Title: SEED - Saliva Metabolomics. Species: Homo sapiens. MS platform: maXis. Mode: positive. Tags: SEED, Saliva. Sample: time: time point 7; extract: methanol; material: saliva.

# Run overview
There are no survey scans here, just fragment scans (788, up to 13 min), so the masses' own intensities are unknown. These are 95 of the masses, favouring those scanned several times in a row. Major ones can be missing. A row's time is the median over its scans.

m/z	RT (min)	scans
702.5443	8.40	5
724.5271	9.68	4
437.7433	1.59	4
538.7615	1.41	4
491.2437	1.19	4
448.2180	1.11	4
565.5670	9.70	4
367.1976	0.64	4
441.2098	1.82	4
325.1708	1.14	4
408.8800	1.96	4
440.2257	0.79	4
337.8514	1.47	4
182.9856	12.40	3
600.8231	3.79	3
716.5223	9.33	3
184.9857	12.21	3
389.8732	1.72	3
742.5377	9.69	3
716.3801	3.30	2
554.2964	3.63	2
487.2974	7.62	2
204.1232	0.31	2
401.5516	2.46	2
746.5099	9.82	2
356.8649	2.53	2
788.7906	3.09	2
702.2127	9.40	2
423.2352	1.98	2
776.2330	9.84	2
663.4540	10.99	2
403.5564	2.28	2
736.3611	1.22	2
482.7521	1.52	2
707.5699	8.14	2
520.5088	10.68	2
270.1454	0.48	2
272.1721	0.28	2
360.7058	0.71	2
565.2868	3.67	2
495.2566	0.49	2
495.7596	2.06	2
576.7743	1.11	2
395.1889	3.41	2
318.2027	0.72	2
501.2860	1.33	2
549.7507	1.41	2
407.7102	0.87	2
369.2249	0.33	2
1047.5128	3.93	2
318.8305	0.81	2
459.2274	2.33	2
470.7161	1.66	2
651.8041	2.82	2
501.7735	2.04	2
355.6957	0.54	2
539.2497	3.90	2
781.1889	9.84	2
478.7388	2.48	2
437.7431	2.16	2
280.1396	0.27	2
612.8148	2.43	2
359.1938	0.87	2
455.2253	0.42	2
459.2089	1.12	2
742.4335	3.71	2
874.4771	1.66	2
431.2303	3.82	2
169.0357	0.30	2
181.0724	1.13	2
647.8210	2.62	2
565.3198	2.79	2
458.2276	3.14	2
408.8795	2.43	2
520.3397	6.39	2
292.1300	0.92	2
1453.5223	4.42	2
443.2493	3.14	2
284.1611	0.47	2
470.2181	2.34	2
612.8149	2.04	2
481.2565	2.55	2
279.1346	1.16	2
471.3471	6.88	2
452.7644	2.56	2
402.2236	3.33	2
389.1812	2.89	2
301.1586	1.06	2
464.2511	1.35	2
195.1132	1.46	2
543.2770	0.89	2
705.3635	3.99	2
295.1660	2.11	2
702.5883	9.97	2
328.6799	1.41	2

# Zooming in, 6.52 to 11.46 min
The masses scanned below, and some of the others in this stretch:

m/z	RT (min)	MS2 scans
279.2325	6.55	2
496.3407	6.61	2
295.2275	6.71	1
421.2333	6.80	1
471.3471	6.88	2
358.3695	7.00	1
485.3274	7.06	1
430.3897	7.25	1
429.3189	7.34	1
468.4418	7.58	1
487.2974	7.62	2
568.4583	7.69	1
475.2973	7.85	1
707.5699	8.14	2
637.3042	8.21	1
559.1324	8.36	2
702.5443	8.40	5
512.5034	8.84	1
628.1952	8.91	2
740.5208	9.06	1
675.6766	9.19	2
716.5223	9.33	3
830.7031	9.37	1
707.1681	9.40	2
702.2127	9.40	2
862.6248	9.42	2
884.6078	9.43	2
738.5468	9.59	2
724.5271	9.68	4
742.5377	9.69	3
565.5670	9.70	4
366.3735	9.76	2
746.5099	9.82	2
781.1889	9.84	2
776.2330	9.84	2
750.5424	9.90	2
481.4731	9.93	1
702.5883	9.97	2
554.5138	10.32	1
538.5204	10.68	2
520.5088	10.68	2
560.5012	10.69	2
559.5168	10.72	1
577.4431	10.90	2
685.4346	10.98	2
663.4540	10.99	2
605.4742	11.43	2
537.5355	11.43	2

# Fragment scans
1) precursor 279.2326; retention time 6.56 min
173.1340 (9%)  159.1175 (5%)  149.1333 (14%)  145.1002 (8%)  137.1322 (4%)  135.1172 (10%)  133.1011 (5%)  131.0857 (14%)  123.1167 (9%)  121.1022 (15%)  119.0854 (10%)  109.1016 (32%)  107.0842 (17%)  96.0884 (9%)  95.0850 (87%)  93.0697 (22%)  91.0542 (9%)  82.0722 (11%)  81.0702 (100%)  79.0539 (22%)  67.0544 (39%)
Ion formula C18H31O2+; adduct and structure open. Confidence 1.00.
Peaks:
  67.0544: C5H7+
  79.0539: C6H7+
  81.0702: C6H9+
  91.0542: C7H7+
  93.0697: C7H9+
  95.0850: C7H11+
  109.1016: C8H13+
  119.0854: C9H11+
  121.1022: C9H13+
  123.1167: C9H15+
  131.0857: C10H11+
  133.1011: C10H13+
  135.1172: C10H15+
  137.1322: C10H17+
  145.1002: C11H13+
  149.1333: C11H17+

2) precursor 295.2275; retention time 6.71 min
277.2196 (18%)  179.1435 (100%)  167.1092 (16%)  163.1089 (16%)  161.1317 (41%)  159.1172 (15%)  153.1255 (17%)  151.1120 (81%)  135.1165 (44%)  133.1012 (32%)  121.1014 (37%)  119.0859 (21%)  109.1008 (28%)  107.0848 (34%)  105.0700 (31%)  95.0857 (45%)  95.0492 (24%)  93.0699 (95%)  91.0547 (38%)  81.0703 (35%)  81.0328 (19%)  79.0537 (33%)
Ion formula C18H31O3+; adduct and structure open. Confidence 1.00.
Peaks:
  79.0537: C6H7+
  81.0328: C5H5O+
  81.0703: C6H9+
  91.0547: C7H7+
  93.0699: C7H9+
  95.0492: C6H7O+
  95.0857: C7H11+
  105.0700: C8H9+
  107.0848: C8H11+
  109.1008: C8H13+
  119.0859: C9H11+
  121.1014: C9H13+
  133.1012: C10H13+
  135.1165: C10H15+
  151.1120: C10H15O+
  159.1172: C12H15+
  161.1317: C12H17+
  179.1435: C12H19O+

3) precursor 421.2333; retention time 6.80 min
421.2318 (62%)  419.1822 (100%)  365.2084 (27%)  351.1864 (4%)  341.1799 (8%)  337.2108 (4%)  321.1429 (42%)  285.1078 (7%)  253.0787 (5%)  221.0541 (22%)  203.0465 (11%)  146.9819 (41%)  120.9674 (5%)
Ion formula C18H39NaO7P+; adduct and structure open. Confidence 1.00. Likely class: Organic phosphoric acids and derivatives.
Peaks:
  146.9819: C2H5NaO4P+
  221.0541: C6H15NaO5P+
  321.1429: C12H27NaO6P+
  421.2318: C18H39NaO7P+ precursor

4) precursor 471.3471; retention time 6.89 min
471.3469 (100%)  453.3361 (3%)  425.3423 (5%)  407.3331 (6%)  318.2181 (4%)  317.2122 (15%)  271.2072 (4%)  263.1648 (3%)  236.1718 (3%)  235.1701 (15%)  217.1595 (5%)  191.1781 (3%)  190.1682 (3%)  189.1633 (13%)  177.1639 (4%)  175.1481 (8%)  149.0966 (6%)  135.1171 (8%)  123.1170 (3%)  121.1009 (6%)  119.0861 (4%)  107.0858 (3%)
[M+H]+ of C30H46O4, probably enoxolone, CC1(C(=O)O)CCC2(C)CCC3(C)C(=CC(=O)C4C5(C)CCC(O)C(C)(C)C5CCC43C)C2C1. Confidence 0.85.
Peaks:
  107.0858: C8H11+
  119.0861: C9H11+
  121.1009: C9H13+
  123.1170: C9H15+
  135.1171: C10H15+
  149.0966: C10H13O+
  175.1481: C13H19+
  177.1639: C13H21+
  189.1633: C14H21+
  217.1595: C15H21O+
  235.1701: C15H23O2+
  263.1648: C16H23O3+
  271.2072: C19H27O+
  317.2122: C20H29O3+
  407.3331: C29H43O+ (loss of CH2O2 + H2O)
  425.3423: C29H45O2+ (loss of CH2O2)
  453.3361: C30H45O3+ (loss of H2O)
  471.3469: C30H47O4+ precursor
Candidates for C30H46O4 [M+H]+, with the chance of each:
  enoxolone, CC1(C(=O)O)CCC2(C)CCC3(C)C(=CC(=O)C4C5(C)CCC(O)C(C)(C)C5CCC43C)C2C1: 0.85
  something else: 0.15

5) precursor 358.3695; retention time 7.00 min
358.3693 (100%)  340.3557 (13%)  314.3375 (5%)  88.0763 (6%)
Ion C22H48NO2+, likely [M+H]+ of C22H47NO2; structure open. Confidence 0.72.
Peaks:
  88.0763: C4H10NO+
  340.3557: C22H46NO+ (loss of H2O)
  358.3693: C22H48NO2+ precursor
Candidates, with the chance of each:
  behenic-acid, CCCCCCCCCCCCCCCCCCCCCC(=O)O as [M+NH4]+: 0.16
  2-(dimethylamino)icosane-1,3-diol, CCCCCCCCCCCCCCCCCC(O)C(CO)N(C)C as [M+H]+: 0.04
  something else: 0.80

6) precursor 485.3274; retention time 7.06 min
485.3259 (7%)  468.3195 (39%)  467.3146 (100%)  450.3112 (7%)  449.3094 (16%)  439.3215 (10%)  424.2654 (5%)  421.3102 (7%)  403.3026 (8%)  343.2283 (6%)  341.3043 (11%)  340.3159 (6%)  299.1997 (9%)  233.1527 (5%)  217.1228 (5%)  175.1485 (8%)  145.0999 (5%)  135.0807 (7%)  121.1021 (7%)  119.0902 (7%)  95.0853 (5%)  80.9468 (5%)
Ion formula C30H45O5+; adduct and structure open. Confidence 0.99.
Peaks:
  95.0853: C7H11+
  121.1021: C9H13+
  135.0807: C9H11O+
  175.1485: C13H19+
  217.1228: C14H17O2+
  233.1527: C15H21O2+
  299.1997: C20H27O2+
  343.2283: C22H31O3+
  421.3102: C29H41O2+ (loss of CH2O2 + H2O)
  439.3215: C29H43O3+ (loss of CH2O2)
  467.3146: C30H43O4+ (loss of H2O)
  485.3259: C30H45O5+ precursor
Candidates for C30H44O5 [M+H]+, with the chance of each:
  Ganolucidic Acid E, CC(=CCCC(C)C1CC(O)C2(C)C3=C(C(=O)CC12C)C1(C)CCC(=O)C(C)(C)C1CC3)C(=O)O: 0.15
  CC(=CCCC(C)C1CC(O)C2(C)C3=C(CCC12C)C1(C)CCC(=O)C(C)(C)C1CC3=O)C(=O)O: 0.11
  CC(=CCCC(C)C1CCC2(C)C3=C(C(=O)CC12C)C1(C)CCC(O)C(C)(C)C1CC3=O)C(=O)O: 0.10
  something else: 0.64

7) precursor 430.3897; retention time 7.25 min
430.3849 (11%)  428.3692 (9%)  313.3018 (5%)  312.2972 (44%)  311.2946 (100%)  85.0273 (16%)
Tentative composition C25H52NO4+. This scan alone may not settle the call. Confidence 0.86.
Peaks:
  311.2946: C20H39O2+
  430.3849: C25H52NO4+ precursor

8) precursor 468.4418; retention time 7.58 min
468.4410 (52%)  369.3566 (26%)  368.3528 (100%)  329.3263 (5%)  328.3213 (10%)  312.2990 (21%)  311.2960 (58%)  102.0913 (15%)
Tentatively CCCCCCCCCCCCCCCCCC(=O)OCCN1C(C)(C)CC(O)CC1(C)C or a related isomer (C29H57NO3, [M+H]+). Confidence 0.63.
Peaks:
  102.0913: C5H12NO+
  311.2960: C20H39O2+
  328.3213: C20H42NO2+
  368.3528: C23H46NO2+
  468.4410: C29H58NO3+ precursor

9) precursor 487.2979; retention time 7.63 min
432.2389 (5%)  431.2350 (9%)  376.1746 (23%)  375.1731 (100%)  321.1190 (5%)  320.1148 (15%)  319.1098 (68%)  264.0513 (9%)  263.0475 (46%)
Tentatively CC(C)(C)c1cc2c(c(C(C)(C)C)c1)OP(=O)(O)Oc1c(cc(C(C)(C)C)cc1C(C)(C)C)C2 (C29H43O4P, [M+H]+). Confidence 0.53. Likely class: Organic phosphoric acids and derivatives.
Peaks:
  263.0475: C13H12O4P+
  319.1098: C17H20O4P+
  375.1731: C21H28O4P+
  431.2350: C25H36O4P+ (loss of C4H8)
Candidates for C29H43O4P [M+H]+, with the chance of each:
  CC(C)(C)c1cc2c(c(C(C)(C)C)c1)OP(=O)(O)Oc1c(cc(C(C)(C)C)cc1C(C)(C)C)C2: 0.53
  CC(C)(C)c1ccc2c(C(C)(C)C)c1Cc1c(C(C)(C)C)ccc(c1C(C)(C)C)OP(=O)(O)O2: 0.04
  COP1(=O)Oc2c(cc(C(C)(C)C)cc2C(C)(C)C)-c2cc(C(C)(C)C)cc(C(C)(C)C)c2O1: 0.04
  CC(C)(C)c1cc2c(c(C(C)(C)C)c1)Cc1c(cc(C(C)(C)C)cc1C(C)(C)C)OP(=O)(O)O2: 0.04
  something else: 0.35

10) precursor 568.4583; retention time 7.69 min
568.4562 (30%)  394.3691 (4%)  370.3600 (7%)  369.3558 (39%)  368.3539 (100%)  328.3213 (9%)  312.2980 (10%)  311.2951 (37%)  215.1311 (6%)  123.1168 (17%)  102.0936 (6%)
Ion C33H62NO6+, likely [M+H]+ of C33H61NO6; structure open. Confidence 0.85.
Peaks:
  123.1168: C9H15+
  311.2951: C20H39O2+
  328.3213: C20H42NO2+
  368.3539: C23H46NO2+
  394.3691: C25H48NO2+
  568.4562: C33H62NO6+ precursor
Candidates for C33H61NO6 [M+H]+, with the chance of each:
  CCCCCCCCCCCCCCCCCC(=O)OCCN1C(C)(C)CC(OC(=O)CCC(=O)O)CC1(C)C (in silico): 0.21
  something else: 0.79

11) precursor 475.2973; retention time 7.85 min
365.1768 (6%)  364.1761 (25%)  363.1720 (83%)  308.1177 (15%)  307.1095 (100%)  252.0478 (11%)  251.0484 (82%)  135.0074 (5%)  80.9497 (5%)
Ion C28H44O4P+, likely [M+H]+ of C28H43O4P; structure open. Confidence 0.89.
Peaks:
  307.1095: C16H20O4P+
  308.1177: C16H21O4P+•
  363.1720: C20H28O4P+

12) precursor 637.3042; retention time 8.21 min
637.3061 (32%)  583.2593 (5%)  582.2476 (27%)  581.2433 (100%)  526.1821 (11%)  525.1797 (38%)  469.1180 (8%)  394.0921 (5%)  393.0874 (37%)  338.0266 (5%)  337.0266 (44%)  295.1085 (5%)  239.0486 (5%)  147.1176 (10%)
Tentative composition C33H51O8P2+. Confidence 0.58.
Peaks:
  147.1176: C11H15+
  393.0874: C15H23O8P2+
  469.1180: C21H27O8P2+
  525.1797: C25H35O8P2+
  581.2433: C29H43O8P2+ (loss of C4H8)
  583.2593: C29H45O8P2+ (loss of C4H6)
  637.3061: C33H51O8P2+ precursor
Candidates for C33H50O8P2 [M+H]+, with the chance of each:
  CC(C)(C)c1ccc(OP2(=O)OCC3(CO2)COP(=O)(Oc2ccc(C(C)(C)C)cc2C(C)(C)C)OC3)c(C(C)(C)C)c1: 0.47
  something else: 0.53

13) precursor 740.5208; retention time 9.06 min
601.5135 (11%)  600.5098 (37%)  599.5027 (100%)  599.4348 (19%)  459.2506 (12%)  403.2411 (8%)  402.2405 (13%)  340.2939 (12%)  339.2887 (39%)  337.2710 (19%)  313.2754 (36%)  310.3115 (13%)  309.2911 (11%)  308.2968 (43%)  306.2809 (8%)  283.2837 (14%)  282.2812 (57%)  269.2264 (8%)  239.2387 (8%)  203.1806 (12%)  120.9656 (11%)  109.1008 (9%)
phosphatidylethanolamine; PE 36:4; C41H74NO8P; [M+H]+.
Peaks:
  109.1008: C8H13+
  203.1806: C15H23+
  269.2264: C20H29+
  306.2809: C20H36NO+
  310.3115: C20H40NO+
  313.2754: C19H37O3+
  339.2887: C21H39O3+
  459.2506: C23H40O7P+
  599.5027: C39H67O4+
  600.5098: C35H71NO4P+

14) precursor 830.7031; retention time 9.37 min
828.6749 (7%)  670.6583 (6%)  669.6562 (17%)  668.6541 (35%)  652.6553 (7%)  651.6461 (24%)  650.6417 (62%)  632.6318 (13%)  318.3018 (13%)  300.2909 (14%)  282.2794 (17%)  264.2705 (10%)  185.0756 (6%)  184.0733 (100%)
Level 3: PC O-40:1 | C48H96NO7P | [M+H]+.
Peaks:
  184.0733: C5H15NO4P+
  282.2794: C18H36NO+
  300.2909: C18H38NO2+
  318.3018: C18H40NO3+
  632.6318: C42H82NO2+
  650.6417: C42H84NO3+
  668.6541: C42H86NO4+

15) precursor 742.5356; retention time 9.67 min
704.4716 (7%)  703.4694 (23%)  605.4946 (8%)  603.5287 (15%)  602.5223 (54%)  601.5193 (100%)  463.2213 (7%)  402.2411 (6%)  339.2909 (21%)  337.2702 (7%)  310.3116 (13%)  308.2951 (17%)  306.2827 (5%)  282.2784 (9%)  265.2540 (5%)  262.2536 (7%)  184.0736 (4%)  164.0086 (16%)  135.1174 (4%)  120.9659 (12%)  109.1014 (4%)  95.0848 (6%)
PE 36:3, C41H76NO8P, [M+H]+; phosphatidylethanolamine by its class-specific fragments.
Peaks:
  95.0848: C7H11+
  109.1014: C8H13+
  135.1174: C10H15+
  262.2536: C18H32N+
  265.2540: C18H33O+
  282.2784: C18H36NO+
  308.2951: C20H38NO+
  310.3116: C20H40NO+
  339.2909: C21H39O3+
  601.5193: C39H69O4+

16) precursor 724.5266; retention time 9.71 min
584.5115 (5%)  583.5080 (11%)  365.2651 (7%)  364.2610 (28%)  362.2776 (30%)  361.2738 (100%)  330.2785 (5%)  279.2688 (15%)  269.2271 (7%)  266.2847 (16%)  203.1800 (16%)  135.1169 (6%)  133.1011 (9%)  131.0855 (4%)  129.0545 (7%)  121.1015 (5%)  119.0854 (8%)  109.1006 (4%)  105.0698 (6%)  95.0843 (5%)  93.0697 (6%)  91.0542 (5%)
Ion C41H75NO7P+, likely [M+H]+ of C41H74NO7P; structure open. Confidence 0.97.
Peaks:
  91.0542: C7H7+
  93.0697: C7H9+
  105.0698: C8H9+
  109.1006: C8H13+
  119.0854: C9H11+
  121.1015: C9H13+
  129.0545: C6H9O3+
  131.0855: C10H11+
  133.1011: C10H13+
  135.1169: C10H15+
  203.1800: C15H23+
  266.2847: C18H36N+
  269.2271: C20H29+
  279.2688: C19H35O+
  330.2785: C22H36NO+
  361.2738: C23H37O3+
  364.2610: C18H39NO4P+
  583.5080: C39H67O3+

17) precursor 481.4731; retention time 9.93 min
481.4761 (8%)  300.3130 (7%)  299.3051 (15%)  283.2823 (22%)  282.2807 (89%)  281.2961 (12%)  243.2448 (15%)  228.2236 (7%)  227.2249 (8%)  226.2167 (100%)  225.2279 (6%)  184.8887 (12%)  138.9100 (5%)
Ion C30H61N2O2+, likely [M+H]+ of C30H60N2O2; structure open. Confidence 0.96.
Peaks:
  226.2167: C14H28NO+
  281.2961: C18H37N2+
  282.2807: C18H36NO+
  299.3051: C18H39N2O+
  481.4761: C30H61N2O2+ precursor
Candidates for C30H60N2O2 [M+H]+, with the chance of each:
  CCCCCCCCCCCCCCCC(=O)NCCNC(=O)CCCCCCCCCCC (in silico): 0.18
  something else: 0.82

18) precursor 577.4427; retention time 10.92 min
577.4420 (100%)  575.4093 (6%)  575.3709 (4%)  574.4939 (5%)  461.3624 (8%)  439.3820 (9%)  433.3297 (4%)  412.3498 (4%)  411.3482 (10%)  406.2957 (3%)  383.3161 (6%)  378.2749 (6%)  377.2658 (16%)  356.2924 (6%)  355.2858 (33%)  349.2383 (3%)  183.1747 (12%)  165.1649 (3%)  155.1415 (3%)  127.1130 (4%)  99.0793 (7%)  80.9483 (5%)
Ion C33H62NaO6+, likely [M+Na]+ of C33H62O6; structure open. Confidence 0.96. Likely class: Glycerolipids.
Peaks:
  183.1747: C12H23O+
  355.2858: C21H39O4+
  377.2658: C21H38NaO4+
  383.3161: C23H43O4+
  411.3482: C25H47O4+
  433.3297: C25H46NaO4+
  461.3624: C27H50NaO4+
  577.4420: C33H62NaO6+ precursor

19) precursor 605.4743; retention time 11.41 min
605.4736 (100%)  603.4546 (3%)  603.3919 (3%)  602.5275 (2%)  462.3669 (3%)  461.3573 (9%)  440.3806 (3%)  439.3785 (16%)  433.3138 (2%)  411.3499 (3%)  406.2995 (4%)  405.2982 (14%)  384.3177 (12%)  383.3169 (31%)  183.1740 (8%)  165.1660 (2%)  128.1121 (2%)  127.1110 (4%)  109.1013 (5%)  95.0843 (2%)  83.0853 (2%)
Ion C35H66NaO6+, likely [M+Na]+ of C35H66O6; structure open. Confidence 0.99.
Peaks:
  83.0853: C6H11+
  109.1013: C8H13+
  127.1110: C8H15O+
  183.1740: C12H23O+
  383.3169: C23H43O4+
  405.2982: C23H42NaO4+
  605.4736: C35H66NaO6+ precursor

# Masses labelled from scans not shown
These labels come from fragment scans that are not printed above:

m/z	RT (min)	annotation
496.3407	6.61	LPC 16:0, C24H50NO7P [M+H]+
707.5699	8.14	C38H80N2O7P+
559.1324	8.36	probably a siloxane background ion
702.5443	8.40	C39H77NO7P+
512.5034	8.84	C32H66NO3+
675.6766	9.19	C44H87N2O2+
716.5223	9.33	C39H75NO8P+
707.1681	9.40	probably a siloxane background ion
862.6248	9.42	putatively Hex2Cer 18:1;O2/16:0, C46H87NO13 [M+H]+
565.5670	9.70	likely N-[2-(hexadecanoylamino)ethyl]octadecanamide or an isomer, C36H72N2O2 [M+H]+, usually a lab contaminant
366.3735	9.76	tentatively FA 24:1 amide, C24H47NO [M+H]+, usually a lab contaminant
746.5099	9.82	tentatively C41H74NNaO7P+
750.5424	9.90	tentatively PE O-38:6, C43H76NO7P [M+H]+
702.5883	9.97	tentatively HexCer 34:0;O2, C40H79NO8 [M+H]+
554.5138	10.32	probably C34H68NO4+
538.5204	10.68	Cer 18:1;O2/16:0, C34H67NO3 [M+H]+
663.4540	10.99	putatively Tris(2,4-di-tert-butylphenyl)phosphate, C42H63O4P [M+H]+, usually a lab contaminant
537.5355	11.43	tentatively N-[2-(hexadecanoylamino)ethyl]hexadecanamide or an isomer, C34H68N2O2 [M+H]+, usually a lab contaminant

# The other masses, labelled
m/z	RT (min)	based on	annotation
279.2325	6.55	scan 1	C18H31O2+
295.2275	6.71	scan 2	C18H31O3+
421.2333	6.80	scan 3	C18H39NaO7P+
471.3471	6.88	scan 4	likely enoxolone, C30H46O4 [M+H]+
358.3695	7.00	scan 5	probably C22H47NO2 [M+H]+
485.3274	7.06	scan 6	C30H45O5+
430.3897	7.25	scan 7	tentatively C25H52NO4+
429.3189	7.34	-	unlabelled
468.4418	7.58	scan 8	tentatively CCCCCCCCCCCCCCCCCC(=O)OCCN1C(C)(C)CC(O)CC1(C)C or an isomer, C29H57NO3 [M+H]+, usually a lab contaminant
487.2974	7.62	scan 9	tentatively CC(C)(C)c1cc2c(c(C(C)(C)C)c1)OP(=O)(O)Oc1c(cc(C(C)(C)C)cc1C(C)(C)C)C2, C29H43O4P [M+H]+, usually a lab contaminant
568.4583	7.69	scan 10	probably C33H61NO6 [M+H]+
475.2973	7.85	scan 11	probably C28H43O4P [M+H]+
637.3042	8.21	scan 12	tentatively C33H51O8P2+
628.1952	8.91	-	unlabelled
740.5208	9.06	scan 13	PE 36:4, C41H74NO8P [M+H]+
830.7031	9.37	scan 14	PC O-40:1, C48H96NO7P [M+H]+
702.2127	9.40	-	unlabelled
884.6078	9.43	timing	probably [M+Na]+ of the molecule that gives 862.6248 (putatively Hex2Cer 18:1;O2/16:0)
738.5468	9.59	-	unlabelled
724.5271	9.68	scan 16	probably C41H74NO7P [M+H]+
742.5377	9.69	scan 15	PE 36:3, C41H76NO8P [M+H]+
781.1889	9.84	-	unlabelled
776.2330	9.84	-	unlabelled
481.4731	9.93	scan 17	probably C30H60N2O2 [M+H]+
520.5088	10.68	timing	probably [M+H-H2O]+ of the molecule that gives 538.5204 (Cer 18:1;O2/16:0)
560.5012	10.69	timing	probably [M+Na]+ of the molecule that gives 538.5204 (Cer 18:1;O2/16:0)
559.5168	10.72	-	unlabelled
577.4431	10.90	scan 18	probably C33H62O6 [M+Na]+
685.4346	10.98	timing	probably [M+Na]+ of the molecule that gives 663.4540 (putatively Tris(2,4-di-tert-butylphenyl)phosphate), usually a lab contaminant
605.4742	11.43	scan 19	probably C35H66O6 [M+Na]+

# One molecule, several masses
- At 9.42 min, 2 masses probably come from one molecule, putatively Hex2Cer 18:1;O2/16:0 (C46H87NO13): 862.6248 [M+H]+ and 884.6078 [M+Na]+.
- At 10.68 min, 3 masses probably come from one molecule, Cer 18:1;O2/16:0 (C34H67NO3): 538.5204 [M+H]+, 560.5012 [M+Na]+ and 520.5088 [M+H-H2O]+.
- At 10.99 min, 2 masses probably come from one molecule, putatively Tris(2,4-di-tert-butylphenyl)phosphate (C42H63O4P), usually a lab contaminant: 663.4540 [M+H]+ and 685.4346 [M+Na]+.